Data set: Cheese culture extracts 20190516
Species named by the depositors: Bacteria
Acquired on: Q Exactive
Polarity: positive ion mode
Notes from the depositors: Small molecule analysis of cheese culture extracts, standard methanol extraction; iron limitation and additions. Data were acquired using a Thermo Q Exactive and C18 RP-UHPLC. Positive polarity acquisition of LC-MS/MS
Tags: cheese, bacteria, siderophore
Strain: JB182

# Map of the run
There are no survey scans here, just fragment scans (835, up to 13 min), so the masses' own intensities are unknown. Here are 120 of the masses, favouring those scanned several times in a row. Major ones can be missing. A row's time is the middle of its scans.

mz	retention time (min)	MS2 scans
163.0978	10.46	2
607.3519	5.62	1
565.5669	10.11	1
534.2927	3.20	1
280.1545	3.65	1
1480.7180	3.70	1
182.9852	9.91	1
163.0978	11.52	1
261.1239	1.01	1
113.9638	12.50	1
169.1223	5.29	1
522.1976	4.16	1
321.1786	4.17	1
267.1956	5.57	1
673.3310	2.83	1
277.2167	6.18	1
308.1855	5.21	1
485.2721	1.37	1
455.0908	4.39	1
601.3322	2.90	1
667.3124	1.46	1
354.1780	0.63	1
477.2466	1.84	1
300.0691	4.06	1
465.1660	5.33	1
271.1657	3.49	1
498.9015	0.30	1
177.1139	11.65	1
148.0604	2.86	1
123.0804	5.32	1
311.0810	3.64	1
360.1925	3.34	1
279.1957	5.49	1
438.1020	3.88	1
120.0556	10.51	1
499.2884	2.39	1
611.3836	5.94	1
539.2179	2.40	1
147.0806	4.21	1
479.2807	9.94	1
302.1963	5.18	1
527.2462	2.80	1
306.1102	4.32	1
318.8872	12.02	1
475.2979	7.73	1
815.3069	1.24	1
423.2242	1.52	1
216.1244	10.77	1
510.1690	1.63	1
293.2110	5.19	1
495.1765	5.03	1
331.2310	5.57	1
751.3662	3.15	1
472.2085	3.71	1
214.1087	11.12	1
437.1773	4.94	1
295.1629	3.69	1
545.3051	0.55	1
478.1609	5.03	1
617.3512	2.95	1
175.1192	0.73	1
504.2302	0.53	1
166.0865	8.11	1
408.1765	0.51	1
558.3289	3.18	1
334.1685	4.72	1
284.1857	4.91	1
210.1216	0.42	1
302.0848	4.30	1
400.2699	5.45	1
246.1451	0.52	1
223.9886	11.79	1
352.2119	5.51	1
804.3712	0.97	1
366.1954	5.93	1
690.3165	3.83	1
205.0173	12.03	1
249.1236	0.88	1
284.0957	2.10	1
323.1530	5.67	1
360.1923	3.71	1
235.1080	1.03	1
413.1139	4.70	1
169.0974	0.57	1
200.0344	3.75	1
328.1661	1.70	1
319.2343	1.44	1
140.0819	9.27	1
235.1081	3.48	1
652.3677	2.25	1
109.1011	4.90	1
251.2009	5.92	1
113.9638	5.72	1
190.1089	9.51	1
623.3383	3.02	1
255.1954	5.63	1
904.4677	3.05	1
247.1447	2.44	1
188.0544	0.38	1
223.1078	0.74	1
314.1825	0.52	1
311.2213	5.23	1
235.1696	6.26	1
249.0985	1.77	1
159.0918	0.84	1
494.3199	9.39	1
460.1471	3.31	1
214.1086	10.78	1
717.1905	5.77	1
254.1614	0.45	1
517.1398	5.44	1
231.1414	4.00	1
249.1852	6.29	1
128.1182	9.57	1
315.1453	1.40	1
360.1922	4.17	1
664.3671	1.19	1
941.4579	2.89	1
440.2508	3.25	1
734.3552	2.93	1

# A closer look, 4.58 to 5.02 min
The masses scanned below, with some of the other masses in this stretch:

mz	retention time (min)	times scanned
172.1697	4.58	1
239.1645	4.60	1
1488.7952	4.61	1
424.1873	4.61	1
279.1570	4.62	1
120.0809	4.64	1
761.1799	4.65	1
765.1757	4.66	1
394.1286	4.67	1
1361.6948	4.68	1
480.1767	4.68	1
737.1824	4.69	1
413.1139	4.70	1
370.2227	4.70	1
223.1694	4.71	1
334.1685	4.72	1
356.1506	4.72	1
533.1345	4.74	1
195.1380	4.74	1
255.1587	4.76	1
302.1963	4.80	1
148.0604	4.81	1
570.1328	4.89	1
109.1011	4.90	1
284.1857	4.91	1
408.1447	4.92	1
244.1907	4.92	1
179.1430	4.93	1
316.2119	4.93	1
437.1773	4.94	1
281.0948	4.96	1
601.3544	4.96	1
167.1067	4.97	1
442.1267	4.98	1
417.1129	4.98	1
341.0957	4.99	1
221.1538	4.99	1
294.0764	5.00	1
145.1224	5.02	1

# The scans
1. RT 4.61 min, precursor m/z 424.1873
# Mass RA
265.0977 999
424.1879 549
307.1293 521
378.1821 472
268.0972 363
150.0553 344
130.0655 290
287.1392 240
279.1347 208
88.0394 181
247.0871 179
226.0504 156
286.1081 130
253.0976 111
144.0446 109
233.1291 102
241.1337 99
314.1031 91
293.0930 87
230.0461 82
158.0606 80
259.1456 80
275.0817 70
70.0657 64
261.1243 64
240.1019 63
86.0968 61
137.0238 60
Ion C23H26N3O5+, likely [M+H]+ of C23H25N3O5; structure open. Class: Carboxylic acids and derivatives.
Peak assignments: m/z 424.1879 C23H26N3O5+ (precursor); m/z 378.1821 C22H24N3O3+; m/z 314.1031 C17H16NO5+; m/z 307.1293 C15H19N2O5+; m/z 293.0930 C17H13N2O3+; m/z 287.1392 C16H19N2O3+; m/z 286.1081 C16H16NO4+; m/z 279.1347 C14H19N2O4+; m/z 275.0817 C17H11N2O2+; m/z 268.0972 C16H14NO3+; m/z 265.0977 C16H13N2O2+; m/z 261.1243 C14H17N2O3+; m/z 253.0976 C15H13N2O2+; m/z 247.0871 C16H11N2O+; m/z 241.1337 C15H17N2O+; m/z 240.1019 C15H14NO2+; m/z 233.1291 C13H17N2O2+; m/z 226.0504 C13H8NO3+; m/z 158.0606 C10H8NO+; m/z 150.0553 C8H8NO2+; m/z 144.0446 C9H6NO+; m/z 137.0238 C7H5O3+; m/z 130.0655 C9H8N+; m/z 88.0394 C3H6NO2+; m/z 86.0968 C5H12N+; m/z 70.0657 C4H8N+

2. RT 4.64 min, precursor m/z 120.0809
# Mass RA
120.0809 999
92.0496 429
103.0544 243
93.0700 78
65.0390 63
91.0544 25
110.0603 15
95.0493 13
The ion is C8H10N+.
Peak assignments: m/z 120.0809 C8H10N+ (precursor); m/z 103.0544 C8H7+; m/z 93.0700 C7H9+; m/z 92.0496 C6H6N+; m/z 91.0544 C7H7+; m/z 65.0390 C5H5+

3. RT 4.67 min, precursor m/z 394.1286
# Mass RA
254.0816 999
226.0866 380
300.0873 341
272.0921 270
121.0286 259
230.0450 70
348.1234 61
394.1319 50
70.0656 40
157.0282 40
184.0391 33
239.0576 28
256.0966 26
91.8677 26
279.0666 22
Ion C22H20NO6+, likely [M+H]+ of C22H19NO6; structure open.
Peak assignments: m/z 394.1319 C22H20NO6+ (precursor); m/z 348.1234 C21H18NO4+; m/z 300.0873 C16H14NO5+; m/z 272.0921 C15H14NO4+; m/z 254.0816 C15H12NO3+; m/z 230.0450 C12H8NO4+; m/z 226.0866 C14H12NO2+; m/z 121.0286 C7H5O2+; m/z 70.0656 C4H8N+

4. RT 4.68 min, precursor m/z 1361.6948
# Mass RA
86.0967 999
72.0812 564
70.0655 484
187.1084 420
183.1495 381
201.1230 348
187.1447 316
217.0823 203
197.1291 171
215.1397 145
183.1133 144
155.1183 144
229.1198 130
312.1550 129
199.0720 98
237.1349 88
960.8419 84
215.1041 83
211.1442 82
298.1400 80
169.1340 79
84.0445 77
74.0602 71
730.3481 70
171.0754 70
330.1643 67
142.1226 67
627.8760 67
Small ions: 169.1340 C9H17N2O+, 155.1183 C8H15N2O+, 142.1226 C8H16NO+, 86.0967 C5H12N+, 84.0445 C4H6NO+, 74.0602 C3H8NO+, 72.0812 C4H10N+, 70.0655 C4H8N+. Formula: undetermined. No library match.

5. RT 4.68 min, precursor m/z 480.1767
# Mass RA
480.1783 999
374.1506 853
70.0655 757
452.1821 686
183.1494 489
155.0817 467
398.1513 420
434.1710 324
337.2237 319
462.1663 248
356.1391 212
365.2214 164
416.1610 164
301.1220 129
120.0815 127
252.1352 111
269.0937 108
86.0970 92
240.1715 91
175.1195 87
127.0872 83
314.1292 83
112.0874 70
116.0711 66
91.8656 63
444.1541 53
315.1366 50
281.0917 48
Tentative composition C25H26N3O7+.
Peak assignments: m/z 480.1783 C25H26N3O7+ (precursor); m/z 462.1663 C25H24N3O6+; m/z 452.1821 C24H26N3O6+; m/z 434.1710 C24H24N3O5+; m/z 416.1610 C24H22N3O4+; m/z 398.1513 C24H20N3O3+; m/z 374.1506 C22H20N3O3+; m/z 356.1391 C22H18N3O2+; m/z 314.1292 C20H16N3O+; m/z 301.1220 C21H17O2+; m/z 281.0917 C16H13N2O3+; m/z 252.1352 C12H18N3O3+; m/z 155.0817 C7H11N2O2+; m/z 127.0872 C6H11N2O+; m/z 120.0815 C8H10N+; m/z 116.0711 C5H10NO2+; m/z 112.0874 C5H10N3+; m/z 86.0970 C5H12N+; m/z 70.0655 C4H8N+

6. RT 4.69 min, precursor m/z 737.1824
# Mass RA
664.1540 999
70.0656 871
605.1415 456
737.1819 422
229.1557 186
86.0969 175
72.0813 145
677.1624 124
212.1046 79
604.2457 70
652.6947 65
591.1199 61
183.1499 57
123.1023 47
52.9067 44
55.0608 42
Losses from the precursor: C2H4O2 to 677.1624, C5H8O4 to 605.1415. Small ions: 86.0969 C5H12N+, 72.0813 C4H10N+, 70.0656 C4H8N+. Formula: undetermined. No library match.

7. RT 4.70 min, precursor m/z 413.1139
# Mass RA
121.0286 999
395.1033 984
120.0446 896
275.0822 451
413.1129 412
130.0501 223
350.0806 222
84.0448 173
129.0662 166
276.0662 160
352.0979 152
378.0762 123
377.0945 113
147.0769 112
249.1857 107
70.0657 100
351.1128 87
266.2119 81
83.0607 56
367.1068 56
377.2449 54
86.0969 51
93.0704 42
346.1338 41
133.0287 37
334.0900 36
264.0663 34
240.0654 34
Tentative composition C24H17N2O5+.
Chance of each structure for C24H16N2O5 [M+H]+: 11% O=C(c1ccc(O)cc1)c1ncc(-c2ccc(O)cc2)nc1C(=O)c1ccc(O)cc1; 8% O=C(c1cc(-c2ccccc2O)nc(C(=O)c2ccccc2O)n1)c1ccccc1O; 4% O=C(O)c1ccc(C=Cc2nc3ccccc3c(=O)n2-c2ccc(C(=O)O)cc2)cc1; 77% none of these
Peak assignments: m/z 413.1129 C24H17N2O5+ (precursor); m/z 395.1033 C24H15N2O4+; m/z 352.0979 C23H14NO3+; m/z 351.1128 C23H15N2O2+; m/z 350.0806 C23H12NO3+; m/z 276.0662 C17H10NO3+; m/z 275.0822 C17H11N2O2+; m/z 121.0286 C7H5O2+; m/z 120.0446 C7H6NO+; m/z 84.0448 C4H6NO+; m/z 83.0607 C4H7N2+

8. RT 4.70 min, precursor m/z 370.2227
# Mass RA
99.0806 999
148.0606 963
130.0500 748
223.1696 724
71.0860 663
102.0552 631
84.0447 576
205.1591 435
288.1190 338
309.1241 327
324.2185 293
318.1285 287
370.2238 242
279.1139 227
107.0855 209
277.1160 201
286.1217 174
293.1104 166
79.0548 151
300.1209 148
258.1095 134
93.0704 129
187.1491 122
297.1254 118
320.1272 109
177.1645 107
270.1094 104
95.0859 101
The ion is C19H32NO6+. Class: Carboxylic acids and derivatives.
Peak assignments: m/z 370.2238 C19H32NO6+ (precursor); m/z 270.1094 C13H18O6+•; m/z 258.1095 C12H18O6+•; m/z 223.1696 C14H23O2+; m/z 205.1591 C14H21O+; m/z 187.1491 C14H19+; m/z 177.1645 C13H21+; m/z 148.0606 C5H10NO4+; m/z 130.0500 C5H8NO3+; m/z 107.0855 C8H11+; m/z 102.0552 C4H8NO2+; m/z 99.0806 C6H11O+; m/z 95.0859 C7H11+; m/z 93.0704 C7H9+; m/z 84.0447 C4H6NO+; m/z 79.0548 C6H7+; m/z 71.0860 C5H11+

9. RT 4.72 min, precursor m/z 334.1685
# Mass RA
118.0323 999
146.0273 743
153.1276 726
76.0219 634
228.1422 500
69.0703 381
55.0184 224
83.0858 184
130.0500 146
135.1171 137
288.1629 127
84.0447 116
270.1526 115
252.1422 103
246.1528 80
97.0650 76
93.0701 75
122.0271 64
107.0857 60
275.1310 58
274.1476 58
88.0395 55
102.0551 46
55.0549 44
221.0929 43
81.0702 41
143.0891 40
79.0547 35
Ion C15H28NO5S+, likely [M+H]+ of C15H27NO5S; structure open.
Chance of each structure for C15H27NO5S [M+H]+: 11% CCCCCCCC(CC(=O)O)SCC(NC(C)=O)C(=O)O (in silico); 4% CCCCCCCC(O)CC(=O)SCC(NC(C)=O)C(=O)O (in silico); 85% none of these
Peak assignments: m/z 288.1629 C14H26NO3S+; m/z 275.1310 C13H23O4S+; m/z 274.1476 C13H24NO3S+; m/z 270.1526 C14H24NO2S+; m/z 252.1422 C14H22NOS+; m/z 246.1528 C12H24NO2S+; m/z 228.1422 C12H22NOS+; m/z 153.1276 C10H17O+; m/z 146.0273 C5H8NO2S+; m/z 143.0891 C8H15S+; m/z 135.1171 C10H15+; m/z 130.0500 C5H8NO3+; m/z 122.0271 C3H8NO2S+; m/z 118.0323 C4H8NOS+; m/z 107.0857 C8H11+; m/z 102.0551 C4H8NO2+; m/z 97.0650 C6H9O+; m/z 93.0701 C7H9+; m/z 88.0395 C3H6NO2+; m/z 84.0447 C4H6NO+; m/z 83.0858 C6H11+; m/z 81.0702 C6H9+; m/z 76.0219 C2H6NS+; m/z 69.0703 C5H9+; m/z 55.0549 C4H7+; m/z 55.0184 C3H3O+

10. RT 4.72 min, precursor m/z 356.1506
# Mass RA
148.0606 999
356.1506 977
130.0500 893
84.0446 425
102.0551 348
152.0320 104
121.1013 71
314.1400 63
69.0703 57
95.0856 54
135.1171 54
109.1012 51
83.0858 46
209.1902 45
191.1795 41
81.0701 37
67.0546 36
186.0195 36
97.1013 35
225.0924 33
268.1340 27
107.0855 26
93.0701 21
Comes out with scan 9, and the two masses fit one molecule, C15H27NO5S, as [M+H]+ there and [M+Na]+ here. That would make the ion C15H27NNaO5S+.
Peak assignments: m/z 356.1506 C15H27NNaO5S+ (precursor); m/z 314.1400 C13H25NNaO4S+; m/z 209.1902 C14H25O+; m/z 191.1795 C14H23+; m/z 152.0320 C5H7NNaO3+; m/z 148.0606 C5H10NO4+; m/z 135.1171 C10H15+; m/z 130.0500 C5H8NO3+; m/z 121.1013 C9H13+; m/z 109.1012 C8H13+; m/z 102.0551 C4H8NO2+; m/z 95.0856 C7H11+; m/z 84.0446 C4H6NO+; m/z 83.0858 C6H11+; m/z 69.0703 C5H9+

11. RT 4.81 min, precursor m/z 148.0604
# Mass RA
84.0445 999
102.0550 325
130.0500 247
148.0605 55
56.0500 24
[M+H]+, C5H9NO4, NC(CCC(=O)O)C(=O)O, glutamic acid [level 2].
Peak assignments: m/z 148.0605 C5H10NO4+ (precursor); m/z 130.0500 C5H8NO3+; m/z 102.0550 C4H8NO2+; m/z 84.0445 C4H6NO+; m/z 56.0500 C3H6N+

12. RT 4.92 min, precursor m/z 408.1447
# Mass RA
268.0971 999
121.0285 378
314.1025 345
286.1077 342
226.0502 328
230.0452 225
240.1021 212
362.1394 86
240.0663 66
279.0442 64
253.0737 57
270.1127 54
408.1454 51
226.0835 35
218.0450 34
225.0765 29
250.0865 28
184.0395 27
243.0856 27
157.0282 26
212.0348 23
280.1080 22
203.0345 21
Ion C23H22NO6+, likely [M+H]+ of C23H21NO6; structure open.
Peak assignments: m/z 408.1454 C23H22NO6+ (precursor); m/z 362.1394 C22H20NO4+; m/z 314.1025 C17H16NO5+; m/z 286.1077 C16H16NO4+; m/z 270.1127 C16H16NO3+; m/z 268.0971 C16H14NO3+; m/z 240.1021 C15H14NO2+; m/z 240.0663 C14H10NO3+; m/z 230.0452 C12H8NO4+; m/z 226.0502 C13H8NO3+; m/z 121.0285 C7H5O2+

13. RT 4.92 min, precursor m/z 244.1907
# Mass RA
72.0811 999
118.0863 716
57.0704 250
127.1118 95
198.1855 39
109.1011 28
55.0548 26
Ion C13H26NO3+, likely [M+H]+ of C13H25NO3; structure open. Class: Carboxylic acids and derivatives.
Chance of each structure for C13H25NO3 [M+H]+: 43% 2-(octanoylamino)pentanoic acid, CCCCCCCC(=O)NC(CCC)C(=O)O; 11% Val-C8:0, CCCCCCCC(=O)NC(C(=O)O)C(C)C; 46% none of these
Peak assignments: m/z 127.1118 C8H15O+; m/z 118.0863 C5H12NO2+; m/z 72.0811 C4H10N+; m/z 57.0704 C4H9+

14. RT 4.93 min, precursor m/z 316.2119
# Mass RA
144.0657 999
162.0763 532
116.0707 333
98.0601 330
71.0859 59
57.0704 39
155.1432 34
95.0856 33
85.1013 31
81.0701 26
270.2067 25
Level 2: aminoadipic-acid-C10:0 | C16H29NO5 | [M+H]+ | CCCCCCCCCC(=O)NC(CCCC(=O)O)C(=O)O.
Peak assignments: m/z 270.2067 C15H28NO3+; m/z 162.0763 C6H12NO4+; m/z 155.1432 C10H19O+; m/z 144.0657 C6H10NO3+; m/z 116.0707 C5H10NO2+; m/z 98.0601 C5H8NO+; m/z 95.0856 C7H11+; m/z 85.1013 C6H13+; m/z 81.0701 C6H9+; m/z 71.0859 C5H11+; m/z 57.0704 C4H9+

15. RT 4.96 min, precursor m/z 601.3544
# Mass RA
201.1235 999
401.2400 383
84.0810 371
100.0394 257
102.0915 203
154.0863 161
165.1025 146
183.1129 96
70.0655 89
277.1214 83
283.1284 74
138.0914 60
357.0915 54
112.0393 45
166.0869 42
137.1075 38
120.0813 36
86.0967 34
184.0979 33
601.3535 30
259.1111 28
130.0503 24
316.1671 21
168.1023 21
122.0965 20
Neutral formula C27H48N6O9 ([M+H]+); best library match deferrioxamine E, SMILES O=C1CCC(=O)N(O)CCCCCNC(=O)CCC(=O)N(O)CCCCCNC(=O)CCC(=O)N(O)CCCCCN1.
Peak assignments: m/z 601.3535 C27H49N6O9+ (precursor); m/z 401.2400 C18H33N4O6+; m/z 283.1284 C13H19N2O5+; m/z 201.1235 C9H17N2O3+; m/z 184.0979 C9H14NO3+; m/z 183.1129 C9H15N2O2+; m/z 168.1023 C9H14NO2+; m/z 166.0869 C9H12NO2+; m/z 165.1025 C9H13N2O+; m/z 154.0863 C8H12NO2+; m/z 138.0914 C8H12NO+; m/z 137.1075 C8H13N2+; m/z 130.0503 C5H8NO3+; m/z 122.0965 C8H12N+; m/z 120.0813 C8H10N+; m/z 112.0393 C5H6NO2+; m/z 102.0915 C5H12NO+; m/z 100.0394 C4H6NO2+; m/z 86.0967 C5H12N+; m/z 84.0810 C5H10N+; m/z 70.0655 C4H8N+

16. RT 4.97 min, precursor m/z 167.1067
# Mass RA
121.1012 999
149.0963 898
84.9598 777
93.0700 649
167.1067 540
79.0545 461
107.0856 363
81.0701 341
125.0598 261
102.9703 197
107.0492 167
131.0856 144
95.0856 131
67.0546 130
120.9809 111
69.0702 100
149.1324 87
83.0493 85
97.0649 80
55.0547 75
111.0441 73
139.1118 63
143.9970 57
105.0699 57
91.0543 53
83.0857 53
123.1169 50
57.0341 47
The ion is C10H15O2+.
Peak assignments: m/z 167.1067 C10H15O2+ (precursor); m/z 149.0963 C10H13O+; m/z 139.1118 C9H15O+; m/z 131.0856 C10H11+; m/z 125.0598 C7H9O2+; m/z 123.1169 C9H15+; m/z 121.1012 C9H13+; m/z 111.0441 C6H7O2+; m/z 107.0856 C8H11+; m/z 107.0492 C7H7O+; m/z 105.0699 C8H9+; m/z 97.0649 C6H9O+; m/z 95.0856 C7H11+; m/z 93.0700 C7H9+; m/z 91.0543 C7H7+; m/z 83.0857 C6H11+; m/z 83.0493 C5H7O+; m/z 81.0701 C6H9+; m/z 79.0545 C6H7+; m/z 69.0702 C5H9+; m/z 67.0546 C5H7+; m/z 57.0341 C3H5O+; m/z 55.0547 C4H7+

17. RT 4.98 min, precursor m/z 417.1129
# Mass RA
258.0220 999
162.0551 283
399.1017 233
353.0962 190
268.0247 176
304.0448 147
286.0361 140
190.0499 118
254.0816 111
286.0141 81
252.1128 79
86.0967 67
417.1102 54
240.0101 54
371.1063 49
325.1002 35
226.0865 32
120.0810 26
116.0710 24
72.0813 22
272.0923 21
Losses from the precursor: H2O to 399.1017, CH2O2 + H2O to 353.0962. Small ions: 86.0967 C5H12N+. Formula: undetermined. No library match.

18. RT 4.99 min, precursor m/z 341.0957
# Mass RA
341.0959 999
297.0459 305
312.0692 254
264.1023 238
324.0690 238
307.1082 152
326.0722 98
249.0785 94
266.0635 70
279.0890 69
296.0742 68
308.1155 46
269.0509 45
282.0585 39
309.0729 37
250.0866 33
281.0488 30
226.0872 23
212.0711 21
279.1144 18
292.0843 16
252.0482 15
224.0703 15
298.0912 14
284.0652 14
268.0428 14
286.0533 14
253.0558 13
Ion C18H17N2O3S+, likely [M+H]+ of C18H16N2O3S; structure open.
Peak assignments: m/z 341.0959 C18H17N2O3S+ (precursor); m/z 326.0722 C17H14N2O3S+•; m/z 324.0690 C18H14NO3S+; m/z 312.0692 C17H14NO3S+; m/z 308.1155 C18H16N2O3+•; m/z 307.1082 C18H15N2O3+; m/z 297.0459 C16H11NO3S+•; m/z 296.0742 C17H14NO2S+; m/z 286.0533 C15H12NO3S+; m/z 282.0585 C16H12NO2S+; m/z 279.0890 C17H13NO3+•; m/z 269.0509 C15H11NO2S+•; m/z 268.0428 C15H10NO2S+; m/z 266.0635 C16H12NOS+; m/z 264.1023 C17H14NO2+; m/z 252.0482 C15H10NOS+; m/z 250.0866 C16H12NO2+; m/z 249.0785 C16H11NO2+•; m/z 226.0872 C14H12NO2+; m/z 224.0703 C14H10NO2+; m/z 212.0711 C13H10NO2+

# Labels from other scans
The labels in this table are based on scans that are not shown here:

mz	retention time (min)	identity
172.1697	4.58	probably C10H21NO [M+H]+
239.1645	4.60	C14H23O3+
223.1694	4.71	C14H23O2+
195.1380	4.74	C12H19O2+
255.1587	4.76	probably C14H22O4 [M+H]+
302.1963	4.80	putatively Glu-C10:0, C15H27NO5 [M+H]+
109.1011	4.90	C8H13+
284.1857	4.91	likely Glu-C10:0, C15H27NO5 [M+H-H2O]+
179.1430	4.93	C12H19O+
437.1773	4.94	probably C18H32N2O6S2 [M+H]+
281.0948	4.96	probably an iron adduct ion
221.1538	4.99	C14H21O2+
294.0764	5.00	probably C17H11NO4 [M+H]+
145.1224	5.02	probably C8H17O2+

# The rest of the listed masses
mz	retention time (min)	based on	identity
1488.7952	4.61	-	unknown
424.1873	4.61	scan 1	probably C23H25N3O5 [M+H]+
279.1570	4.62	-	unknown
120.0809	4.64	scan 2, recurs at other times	C8H10N+ (perhaps background, or a peak's tail)
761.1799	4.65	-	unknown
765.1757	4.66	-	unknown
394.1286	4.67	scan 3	probably C22H19NO6 [M+H]+
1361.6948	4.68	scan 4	unknown
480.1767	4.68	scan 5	tentatively C25H26N3O7+
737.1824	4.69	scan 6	unknown
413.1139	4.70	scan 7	tentatively C24H17N2O5+
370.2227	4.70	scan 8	C19H32NO6+
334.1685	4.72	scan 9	probably C15H27NO5S [M+H]+
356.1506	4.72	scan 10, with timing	probably [M+Na]+ of the molecule that gives 334.1685 (C15H27NO5S)
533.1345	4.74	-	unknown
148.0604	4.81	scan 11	putatively glutamic acid, C5H9NO4 [M+H]+
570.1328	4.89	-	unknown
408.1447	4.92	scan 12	probably C23H21NO6 [M+H]+
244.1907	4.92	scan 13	probably C13H25NO3 [M+H]+
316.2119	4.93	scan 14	putatively aminoadipic-acid-C10:0, C16H29NO5 [M+H]+
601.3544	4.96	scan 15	putatively deferrioxamine E, C27H48N6O9 [M+H]+
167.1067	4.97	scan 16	C10H15O2+
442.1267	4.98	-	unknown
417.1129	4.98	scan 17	unknown
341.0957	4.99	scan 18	probably C18H16N2O3S [M+H]+

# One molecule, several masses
- At 4.72 min, 2 masses probably come from one molecule, C15H27NO5S: 334.1685 [M+H]+ and 356.1506 [M+Na]+.